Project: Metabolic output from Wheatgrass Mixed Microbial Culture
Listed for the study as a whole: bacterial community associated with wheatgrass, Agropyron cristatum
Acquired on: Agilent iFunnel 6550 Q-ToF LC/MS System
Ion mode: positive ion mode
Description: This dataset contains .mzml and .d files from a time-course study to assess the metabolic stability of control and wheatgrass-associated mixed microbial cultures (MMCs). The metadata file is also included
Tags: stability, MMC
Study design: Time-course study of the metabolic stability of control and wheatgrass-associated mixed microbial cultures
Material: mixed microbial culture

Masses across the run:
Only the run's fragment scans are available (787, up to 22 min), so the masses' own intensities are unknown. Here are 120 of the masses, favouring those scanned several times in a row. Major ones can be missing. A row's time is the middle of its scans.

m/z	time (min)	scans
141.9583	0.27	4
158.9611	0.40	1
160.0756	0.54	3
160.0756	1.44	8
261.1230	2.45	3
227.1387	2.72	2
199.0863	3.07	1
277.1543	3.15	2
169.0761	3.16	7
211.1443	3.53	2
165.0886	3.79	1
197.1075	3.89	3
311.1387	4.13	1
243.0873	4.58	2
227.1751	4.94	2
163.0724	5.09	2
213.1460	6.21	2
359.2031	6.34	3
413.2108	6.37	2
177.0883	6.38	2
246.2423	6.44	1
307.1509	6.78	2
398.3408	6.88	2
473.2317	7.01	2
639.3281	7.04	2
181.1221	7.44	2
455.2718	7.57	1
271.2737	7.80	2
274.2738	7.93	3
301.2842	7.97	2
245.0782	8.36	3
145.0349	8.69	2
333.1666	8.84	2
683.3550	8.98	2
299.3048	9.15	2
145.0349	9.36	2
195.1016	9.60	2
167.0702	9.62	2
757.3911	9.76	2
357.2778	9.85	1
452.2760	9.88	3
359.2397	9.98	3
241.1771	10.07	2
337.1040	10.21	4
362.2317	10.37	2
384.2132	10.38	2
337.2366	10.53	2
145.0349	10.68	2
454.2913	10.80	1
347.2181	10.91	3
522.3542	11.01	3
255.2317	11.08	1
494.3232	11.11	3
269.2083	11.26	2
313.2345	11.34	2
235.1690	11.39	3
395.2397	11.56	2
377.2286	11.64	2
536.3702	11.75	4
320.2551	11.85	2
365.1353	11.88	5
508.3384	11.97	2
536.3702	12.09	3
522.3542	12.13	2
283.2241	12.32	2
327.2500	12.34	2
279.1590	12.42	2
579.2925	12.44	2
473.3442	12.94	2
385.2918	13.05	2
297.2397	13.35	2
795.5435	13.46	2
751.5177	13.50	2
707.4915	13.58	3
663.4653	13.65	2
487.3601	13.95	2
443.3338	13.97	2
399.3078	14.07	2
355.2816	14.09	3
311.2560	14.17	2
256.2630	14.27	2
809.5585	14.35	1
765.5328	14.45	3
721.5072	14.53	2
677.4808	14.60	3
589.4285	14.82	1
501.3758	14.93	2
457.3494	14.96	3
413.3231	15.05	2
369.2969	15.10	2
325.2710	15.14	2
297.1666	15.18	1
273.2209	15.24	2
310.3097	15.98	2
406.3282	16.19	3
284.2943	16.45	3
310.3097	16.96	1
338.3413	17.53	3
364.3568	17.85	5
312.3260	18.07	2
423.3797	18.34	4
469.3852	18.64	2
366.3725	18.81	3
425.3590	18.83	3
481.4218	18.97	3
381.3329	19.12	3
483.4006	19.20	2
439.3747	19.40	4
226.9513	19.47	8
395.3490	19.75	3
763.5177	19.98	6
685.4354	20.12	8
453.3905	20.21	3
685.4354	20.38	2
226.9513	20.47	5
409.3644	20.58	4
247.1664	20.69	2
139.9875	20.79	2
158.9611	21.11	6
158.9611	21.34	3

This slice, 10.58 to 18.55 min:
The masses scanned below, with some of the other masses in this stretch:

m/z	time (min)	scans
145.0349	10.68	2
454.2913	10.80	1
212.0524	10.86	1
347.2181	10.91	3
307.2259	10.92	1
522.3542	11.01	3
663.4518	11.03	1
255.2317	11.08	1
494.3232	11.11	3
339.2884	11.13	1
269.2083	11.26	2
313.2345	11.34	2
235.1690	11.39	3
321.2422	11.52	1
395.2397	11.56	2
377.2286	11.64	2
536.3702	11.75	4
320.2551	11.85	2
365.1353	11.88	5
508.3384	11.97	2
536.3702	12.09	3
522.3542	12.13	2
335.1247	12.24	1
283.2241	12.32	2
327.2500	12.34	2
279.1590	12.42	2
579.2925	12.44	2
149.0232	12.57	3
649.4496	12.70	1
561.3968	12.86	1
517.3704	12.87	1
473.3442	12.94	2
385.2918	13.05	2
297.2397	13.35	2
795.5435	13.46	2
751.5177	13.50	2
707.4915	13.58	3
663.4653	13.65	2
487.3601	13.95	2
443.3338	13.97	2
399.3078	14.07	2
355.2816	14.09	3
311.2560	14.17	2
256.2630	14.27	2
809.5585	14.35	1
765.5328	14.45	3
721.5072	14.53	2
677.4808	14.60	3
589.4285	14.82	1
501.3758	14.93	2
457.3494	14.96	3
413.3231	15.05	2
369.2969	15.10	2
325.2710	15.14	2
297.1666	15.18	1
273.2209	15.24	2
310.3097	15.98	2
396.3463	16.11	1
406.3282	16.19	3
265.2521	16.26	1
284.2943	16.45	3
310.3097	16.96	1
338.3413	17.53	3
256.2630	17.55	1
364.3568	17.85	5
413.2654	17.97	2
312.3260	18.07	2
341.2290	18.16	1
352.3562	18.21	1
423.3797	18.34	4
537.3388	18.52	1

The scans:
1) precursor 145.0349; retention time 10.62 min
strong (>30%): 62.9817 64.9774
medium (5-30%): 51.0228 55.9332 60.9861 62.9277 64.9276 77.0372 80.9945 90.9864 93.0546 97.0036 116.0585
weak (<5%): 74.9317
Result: Unassigned.

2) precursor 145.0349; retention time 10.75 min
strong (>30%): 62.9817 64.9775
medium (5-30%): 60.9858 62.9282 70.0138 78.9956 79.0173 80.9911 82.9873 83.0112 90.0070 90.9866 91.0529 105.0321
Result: Low-mass fragments fit 79.0173 C5H3O+.

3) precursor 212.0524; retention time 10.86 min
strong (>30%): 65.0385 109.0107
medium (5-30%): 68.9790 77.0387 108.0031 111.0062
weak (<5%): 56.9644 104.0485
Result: The ion is C13H10NS+. Likely class: Benzothiazoles.
Annotated peaks:
109.0107: C6H5S+
104.0485: C7H6N+
77.0387: C6H5+
68.9790: C3HS+
65.0385: C5H5+

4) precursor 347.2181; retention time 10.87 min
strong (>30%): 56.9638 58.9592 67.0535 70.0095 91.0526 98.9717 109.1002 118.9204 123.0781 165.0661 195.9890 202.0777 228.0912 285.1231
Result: Low-mass fragments fit 67.0535 C5H7+.

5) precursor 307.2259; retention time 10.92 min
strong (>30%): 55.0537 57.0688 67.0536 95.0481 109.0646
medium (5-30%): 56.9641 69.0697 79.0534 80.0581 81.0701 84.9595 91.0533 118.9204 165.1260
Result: The ion is C19H31O3+.
Chance of each structure for C19H30O3 [M+H]+:
Oxandrolone, CC12COC(=O)CC1CCC1C2CCC2(C)C1CCC2(C)O (10%)
Dictyopyrone A, CC=CCCCCCCCCC(=O)C1=C(C)CC(C)OC1=O (3%)
other (87%)
Annotated peaks:
109.0646: C7H9O+
95.0481: C6H7O+
91.0533: C7H7+
81.0701: C6H9+
79.0534: C6H7+
69.0697: C5H9+
67.0536: C5H7+
55.0537: C4H7+

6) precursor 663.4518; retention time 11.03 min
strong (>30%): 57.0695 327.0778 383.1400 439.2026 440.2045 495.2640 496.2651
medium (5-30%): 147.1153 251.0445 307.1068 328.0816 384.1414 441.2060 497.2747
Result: [M+H]+ of C42H63O4P; probably Tris(2,4-di-tert-butylphenyl)phosphate, CC(C)(C)c1ccc(OP(=O)(Oc2ccc(C(C)(C)C)cc2C(C)(C)C)Oc2ccc(C(C)(C)C)cc2C(C)(C)C)c(C(C)(C)C)c1 or a near isomer. Likely class: Organic phosphoric acids and derivatives.
Chance of each structure for C42H63O4P [M+H]+:
Tris(2,4-di-tert-butylphenyl)phosphate, CC(C)(C)c1ccc(OP(=O)(Oc2ccc(C(C)(C)C)cc2C(C)(C)C)Oc2ccc(C(C)(C)C)cc2C(C)(C)C)c(C(C)(C)C)c1 (40%)
tris(3,5-ditert-butylphenyl) phosphate, CC(C)(C)c1cc(OP(=O)(Oc2cc(C(C)(C)C)cc(C(C)(C)C)c2)Oc2cc(C(C)(C)C)cc(C(C)(C)C)c2)cc(C(C)(C)C)c1 (3%)
other (57%)
Annotated peaks:
495.2640: C30H40O4P+
439.2026: C26H32O4P+
383.1400: C22H24O4P+
327.0778: C18H16O4P+
57.0695: C4H9+

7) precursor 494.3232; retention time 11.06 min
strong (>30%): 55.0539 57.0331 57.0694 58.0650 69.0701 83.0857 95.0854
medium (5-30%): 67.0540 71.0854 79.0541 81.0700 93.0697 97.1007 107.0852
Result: A weak lead: LPE 19:1, C24H48NO7P, [M+H]+.
Annotated peaks:
107.0852: C8H11+
97.1007: C7H13+
95.0854: C7H11+
93.0697: C7H9+
83.0857: C6H11+
81.0700: C6H9+
79.0541: C6H7+
71.0854: C5H11+
69.0701: C5H9+
67.0540: C5H7+
58.0650: C3H8N+
57.0694: C4H9+
57.0331: C3H5O+
55.0539: C4H7+

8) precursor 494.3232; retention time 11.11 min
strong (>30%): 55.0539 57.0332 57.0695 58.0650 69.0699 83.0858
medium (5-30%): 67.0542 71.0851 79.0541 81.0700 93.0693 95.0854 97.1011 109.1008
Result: A weak lead: LPE 19:1, C24H48NO7P, [M+H]+.
Annotated peaks:
109.1008: C8H13+
97.1011: C7H13+
95.0854: C7H11+
93.0693: C7H9+
83.0858: C6H11+
81.0700: C6H9+
79.0541: C6H7+
71.0851: C5H11+
69.0699: C5H9+
67.0542: C5H7+
58.0650: C3H8N+
57.0695: C4H9+
57.0332: C3H5O+
55.0539: C4H7+

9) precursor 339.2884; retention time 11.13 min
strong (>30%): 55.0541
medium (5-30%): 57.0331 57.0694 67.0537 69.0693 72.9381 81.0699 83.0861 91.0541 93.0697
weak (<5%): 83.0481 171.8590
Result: Likely formula C21H38O3 ([M+H]+, ion C21H39O3+).
Chance of each structure for C21H38O3 [M+H]+:
Glycidyl oleate, CCCCCCCCC=CCCCCCCCC(=O)OCC1CO1 (39%)
other (61%)
Annotated peaks:
93.0697: C7H9+
91.0541: C7H7+
83.0861: C6H11+
83.0481: C5H7O+
81.0699: C6H9+
69.0693: C5H9+
67.0537: C5H7+
57.0694: C4H9+
57.0331: C3H5O+
55.0541: C4H7+

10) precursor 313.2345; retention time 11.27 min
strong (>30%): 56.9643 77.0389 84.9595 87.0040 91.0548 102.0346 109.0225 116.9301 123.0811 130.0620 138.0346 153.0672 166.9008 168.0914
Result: Low-mass fragments fit 91.0548 C7H7+, 77.0389 C6H5+. Commonly read as 91.0548 (benzyl or tropylium), though other structures fit.

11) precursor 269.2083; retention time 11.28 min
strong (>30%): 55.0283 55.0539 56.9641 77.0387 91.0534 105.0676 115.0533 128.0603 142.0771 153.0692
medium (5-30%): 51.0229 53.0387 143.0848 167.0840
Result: Low-mass fragments fit 55.0539 C4H7+, 55.0283 C2H3N2+, 53.0387 C4H5+, 51.0229 C4H3+.

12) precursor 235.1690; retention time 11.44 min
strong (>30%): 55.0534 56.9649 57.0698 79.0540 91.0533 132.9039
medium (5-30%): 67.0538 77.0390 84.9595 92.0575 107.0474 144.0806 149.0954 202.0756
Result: The ion is C15H23O2+.
Annotated peaks:
149.0954: C10H13O+
91.0533: C7H7+
79.0540: C6H7+
77.0390: C6H5+
67.0538: C5H7+
57.0698: C4H9+
55.0534: C4H7+

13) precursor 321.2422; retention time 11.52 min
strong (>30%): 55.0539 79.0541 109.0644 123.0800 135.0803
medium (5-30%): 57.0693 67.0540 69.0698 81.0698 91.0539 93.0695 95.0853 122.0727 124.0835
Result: Likely formula C20H32O3 ([M+H]+, ion C20H33O3+).
Annotated peaks:
135.0803: C9H11O+
123.0800: C8H11O+
122.0727: C8H10O+•
109.0644: C7H9O+
95.0853: C7H11+
93.0695: C7H9+
91.0539: C7H7+
81.0698: C6H9+
79.0541: C6H7+
69.0698: C5H9+
67.0540: C5H7+
57.0693: C4H9+
55.0539: C4H7+

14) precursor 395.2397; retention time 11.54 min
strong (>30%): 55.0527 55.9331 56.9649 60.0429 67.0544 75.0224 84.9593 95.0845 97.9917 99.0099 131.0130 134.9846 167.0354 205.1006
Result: Ion formula probably C20H36NaO6+. Much of the strong signal is not assigned to this ion.

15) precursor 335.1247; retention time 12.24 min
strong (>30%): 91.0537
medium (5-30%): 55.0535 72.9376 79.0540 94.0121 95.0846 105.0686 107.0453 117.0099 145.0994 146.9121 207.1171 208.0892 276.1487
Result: Ion formula probably C19H20NaO4+.
Annotated peaks:
207.1171: C16H15+
95.0846: C7H11+
91.0537: C7H7+
79.0540: C6H7+
55.0535: C4H7+

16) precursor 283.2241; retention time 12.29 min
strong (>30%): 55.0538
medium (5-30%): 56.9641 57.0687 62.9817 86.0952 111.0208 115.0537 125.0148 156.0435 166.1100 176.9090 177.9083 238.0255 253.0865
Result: Low-mass fragments fit 55.0538 C4H7+.

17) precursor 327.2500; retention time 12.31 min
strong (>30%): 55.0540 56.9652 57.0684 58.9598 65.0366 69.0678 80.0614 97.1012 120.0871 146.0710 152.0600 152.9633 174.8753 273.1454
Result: Low-mass fragments fit 97.1012 C7H13+, 55.0540 C4H7+.

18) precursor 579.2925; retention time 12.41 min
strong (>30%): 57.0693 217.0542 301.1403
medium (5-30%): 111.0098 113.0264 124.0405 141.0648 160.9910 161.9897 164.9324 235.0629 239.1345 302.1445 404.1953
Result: Ion formula probably C32H44NaO8+. A better scan would help confirm this.
Annotated peaks:
404.1953: C24H29NaO4+•
301.1403: C16H22NaO4+
57.0693: C4H9+

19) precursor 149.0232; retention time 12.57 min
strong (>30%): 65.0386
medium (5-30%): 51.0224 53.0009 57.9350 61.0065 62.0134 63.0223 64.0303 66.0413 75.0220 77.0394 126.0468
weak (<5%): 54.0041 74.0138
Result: The ion is C8H5O3+. A better scan would help confirm this.
Annotated peaks:
77.0394: C6H5+
65.0386: C5H5+
63.0223: C5H3+
51.0224: C4H3+

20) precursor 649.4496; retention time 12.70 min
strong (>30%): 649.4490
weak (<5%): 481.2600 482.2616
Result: Ion formula probably C32H66NaO11+.
Chance of each structure for C32H66O11 [M+Na]+:
CCCCCCCCCCCCOCCOCCOCCOCCOCCOCCOCCOCCOCCOCCO (39%)
other (61%)
Annotated peaks:
649.4490: precursor
481.2600: C20H42NaO11+

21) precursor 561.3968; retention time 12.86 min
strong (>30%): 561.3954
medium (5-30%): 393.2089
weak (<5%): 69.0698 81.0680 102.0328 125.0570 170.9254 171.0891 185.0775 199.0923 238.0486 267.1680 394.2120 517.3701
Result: [M+Na]+ of C28H58O9; probably Octaethylene glycol monododecyl ether, CCCCCCCCCCCCOCCOCCOCCOCCOCCOCCOCCOCCO or a near isomer. Likely class: Organooxygen compounds.
Annotated peaks:
561.3954: precursor
517.3701: C26H54NaO8+
393.2089: C16H34NaO9+
185.0775: C7H14NaO4+
125.0570: C5H10NaO2+
69.0698: C5H9+

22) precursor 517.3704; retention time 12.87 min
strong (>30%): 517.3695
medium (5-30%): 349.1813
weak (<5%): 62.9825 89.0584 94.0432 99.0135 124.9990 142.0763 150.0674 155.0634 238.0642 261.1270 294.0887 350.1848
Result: Ion formula probably C26H54NaO8+. Likely class: Organooxygen compounds.
Chance of each structure for C26H54O8 [M+Na]+:
Dodecylheptaglycol, CCCCCCCCCCCCOCCOCCOCCOCCOCCOCCOCCO (43%)
CCCCCCCCCCCCOCCOCCOCCOCCOCC(O)OCCOCC (4%)
other (53%)
Annotated peaks:
517.3695: precursor
349.1813: C14H30NaO8+

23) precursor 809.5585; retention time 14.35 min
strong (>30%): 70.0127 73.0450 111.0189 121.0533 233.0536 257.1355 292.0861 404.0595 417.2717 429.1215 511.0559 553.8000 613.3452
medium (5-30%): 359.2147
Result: Low-mass fragments fit 111.0189 C4H3N2O2+.

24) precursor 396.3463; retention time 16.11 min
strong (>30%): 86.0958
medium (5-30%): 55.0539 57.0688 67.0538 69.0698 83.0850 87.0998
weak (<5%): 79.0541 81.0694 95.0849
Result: Likely formula C24H45NO3 ([M+H]+, ion C24H46NO3+). Likely class: Carboxylic acids and derivatives.
Annotated peaks:
95.0849: C7H11+
86.0958: C5H12N+
83.0850: C6H11+
81.0694: C6H9+
79.0541: C6H7+
69.0698: C5H9+
67.0538: C5H7+
55.0539: C4H7+

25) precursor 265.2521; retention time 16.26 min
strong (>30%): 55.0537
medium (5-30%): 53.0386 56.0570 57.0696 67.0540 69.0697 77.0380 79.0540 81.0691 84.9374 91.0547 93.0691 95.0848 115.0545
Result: The ion is C18H33O+.
Annotated peaks:
95.0848: C7H11+
93.0691: C7H9+
91.0547: C7H7+
81.0691: C6H9+
79.0540: C6H7+
77.0380: C6H5+
69.0697: C5H9+
67.0540: C5H7+
57.0696: C4H9+
55.0537: C4H7+
53.0386: C4H5+

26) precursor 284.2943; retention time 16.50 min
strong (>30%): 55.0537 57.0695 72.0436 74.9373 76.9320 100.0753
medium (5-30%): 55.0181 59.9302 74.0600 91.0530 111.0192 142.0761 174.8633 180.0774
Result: Ion formula probably C18H38NO+.
Annotated peaks:
100.0753: C5H10NO+
74.0600: C3H8NO+
72.0436: C3H6NO+
57.0695: C4H9+
55.0537: C4H7+
55.0181: C3H3O+

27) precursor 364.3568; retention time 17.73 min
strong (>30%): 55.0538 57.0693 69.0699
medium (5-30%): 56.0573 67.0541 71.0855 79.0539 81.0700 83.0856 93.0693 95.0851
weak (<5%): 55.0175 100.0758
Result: The ion is C24H46NO+.
Annotated peaks:
100.0758: C5H10NO+
95.0851: C7H11+
93.0693: C7H9+
83.0856: C6H11+
81.0700: C6H9+
79.0539: C6H7+
71.0855: C5H11+
69.0699: C5H9+
67.0541: C5H7+
57.0693: C4H9+
55.0538: C4H7+
55.0175: C3H3O+

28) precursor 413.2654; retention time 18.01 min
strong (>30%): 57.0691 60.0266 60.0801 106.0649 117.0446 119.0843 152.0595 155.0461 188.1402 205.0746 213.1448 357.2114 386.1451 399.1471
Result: Ion formula probably C24H38NaO4+. A better scan would help confirm this. Much of the strong signal is not assigned to this ion.

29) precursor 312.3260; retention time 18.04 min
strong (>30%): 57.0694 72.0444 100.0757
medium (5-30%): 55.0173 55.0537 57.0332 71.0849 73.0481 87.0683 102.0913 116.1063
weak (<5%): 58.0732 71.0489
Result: Likely formula C20H41NO ([M+H]+, ion C20H42NO+). Likely class: Fatty Acyls.
Chance of each structure for C20H41NO [M+H]+:
N,N-dimethyloctadecanamide, CCCCCCCCCCCCCCCCCC(=O)N(C)C (43%)
other (57%)
Annotated peaks:
116.1063: C6H14NO+
102.0913: C5H12NO+
100.0757: C5H10NO+
72.0444: C3H6NO+
71.0849: C5H11+
71.0489: C4H7O+
57.0694: C4H9+
57.0332: C3H5O+
55.0537: C4H7+
55.0173: C3H3O+

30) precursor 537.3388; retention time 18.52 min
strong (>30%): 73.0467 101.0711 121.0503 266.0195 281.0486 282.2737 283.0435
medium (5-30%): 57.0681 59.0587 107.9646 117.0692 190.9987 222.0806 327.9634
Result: Low-mass fragments fit 117.0692 C9H9+, 101.0711 C4H9N2O+.

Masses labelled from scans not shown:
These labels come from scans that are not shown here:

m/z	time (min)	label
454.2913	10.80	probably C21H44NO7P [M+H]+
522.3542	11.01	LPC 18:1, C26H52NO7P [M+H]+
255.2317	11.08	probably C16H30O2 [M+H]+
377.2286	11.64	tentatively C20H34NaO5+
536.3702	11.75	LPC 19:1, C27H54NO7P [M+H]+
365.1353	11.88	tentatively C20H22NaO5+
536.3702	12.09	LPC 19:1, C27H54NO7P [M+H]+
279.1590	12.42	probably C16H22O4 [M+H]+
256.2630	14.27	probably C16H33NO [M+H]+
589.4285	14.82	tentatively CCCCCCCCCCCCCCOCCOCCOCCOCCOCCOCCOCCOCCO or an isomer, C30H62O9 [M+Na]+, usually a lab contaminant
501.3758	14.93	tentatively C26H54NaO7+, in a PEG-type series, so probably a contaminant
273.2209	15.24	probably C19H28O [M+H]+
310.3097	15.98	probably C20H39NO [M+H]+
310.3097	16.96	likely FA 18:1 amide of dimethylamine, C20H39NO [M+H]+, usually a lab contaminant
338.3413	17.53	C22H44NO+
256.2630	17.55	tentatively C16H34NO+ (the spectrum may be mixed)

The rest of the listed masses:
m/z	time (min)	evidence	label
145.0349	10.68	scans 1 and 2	not assigned
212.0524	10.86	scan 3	C13H10NS+
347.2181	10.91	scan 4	not assigned
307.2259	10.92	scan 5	C19H31O3+
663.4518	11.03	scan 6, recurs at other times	likely Tris(2,4-di-tert-butylphenyl)phosphate or an isomer, C42H63O4P [M+H]+, usually a lab contaminant (perhaps background, or a peak's tail)
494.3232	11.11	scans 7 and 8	tentatively LPE 19:1, C24H48NO7P [M+H]+
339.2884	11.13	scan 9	probably C21H38O3 [M+H]+
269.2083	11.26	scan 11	not assigned
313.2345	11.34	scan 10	not assigned
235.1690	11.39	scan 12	C15H23O2+
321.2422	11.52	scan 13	probably C20H32O3 [M+H]+
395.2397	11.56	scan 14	tentatively C20H36NaO6+ (the spectrum may be mixed)
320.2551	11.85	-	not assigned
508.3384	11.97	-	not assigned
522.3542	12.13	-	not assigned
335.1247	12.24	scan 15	tentatively C19H20NaO4+
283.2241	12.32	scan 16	not assigned
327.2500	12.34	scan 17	not assigned
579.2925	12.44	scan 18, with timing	probably [2M+Na]+ of the molecule that gives 279.1590 (C16H22O4)
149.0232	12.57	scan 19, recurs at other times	probably C8H5O3+ (perhaps background, or a peak's tail)
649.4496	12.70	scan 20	tentatively C32H66NaO11+
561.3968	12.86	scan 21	likely Octaethylene glycol monododecyl ether or an isomer, C28H58O9 [M+Na]+, usually a lab contaminant
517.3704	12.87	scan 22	tentatively C26H54NaO8+, in a PEG-type series, so probably a contaminant
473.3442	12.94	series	likely an ethoxylated polymer, one of a series with steps of C2H4O
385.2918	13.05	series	likely an ethoxylated polymer, one of a series with steps of C2H4O
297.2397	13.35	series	likely an ethoxylated polymer, one of a series with steps of C2H4O
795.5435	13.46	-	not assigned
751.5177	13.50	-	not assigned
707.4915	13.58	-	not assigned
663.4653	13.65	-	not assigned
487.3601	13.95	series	likely an ethoxylated polymer, one of a series with steps of C2H4O
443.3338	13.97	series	likely an ethoxylated polymer, one of a series with steps of C2H4O
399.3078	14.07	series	likely an ethoxylated polymer, one of a series with steps of C2H4O
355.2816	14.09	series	likely an ethoxylated polymer, one of a series with steps of C2H4O
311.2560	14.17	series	likely an ethoxylated polymer, one of a series with steps of C2H4O
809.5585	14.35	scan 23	not assigned
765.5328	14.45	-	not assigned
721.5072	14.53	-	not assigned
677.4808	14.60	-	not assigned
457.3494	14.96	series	likely an ethoxylated polymer, one of a series with steps of C2H4O
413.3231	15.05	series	likely an ethoxylated polymer, one of a series with steps of C2H4O
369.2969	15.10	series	likely an ethoxylated polymer, one of a series with steps of C2H4O
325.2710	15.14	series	likely an ethoxylated polymer, one of a series with steps of C2H4O
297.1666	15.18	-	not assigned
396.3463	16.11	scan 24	probably C24H45NO3 [M+H]+
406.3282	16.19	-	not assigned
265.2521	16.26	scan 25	C18H33O+
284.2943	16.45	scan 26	tentatively C18H38NO+
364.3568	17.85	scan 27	C24H46NO+
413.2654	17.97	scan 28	tentatively C24H38NaO4+ (the spectrum may be mixed)
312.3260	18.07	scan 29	probably C20H41NO [M+H]+
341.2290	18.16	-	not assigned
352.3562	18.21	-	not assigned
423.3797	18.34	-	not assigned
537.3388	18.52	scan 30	not assigned

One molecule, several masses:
- At 12.42 min, 2 masses probably come from one molecule, C16H22O4: 279.1590 [M+H]+ and 579.2925 [2M+Na]+.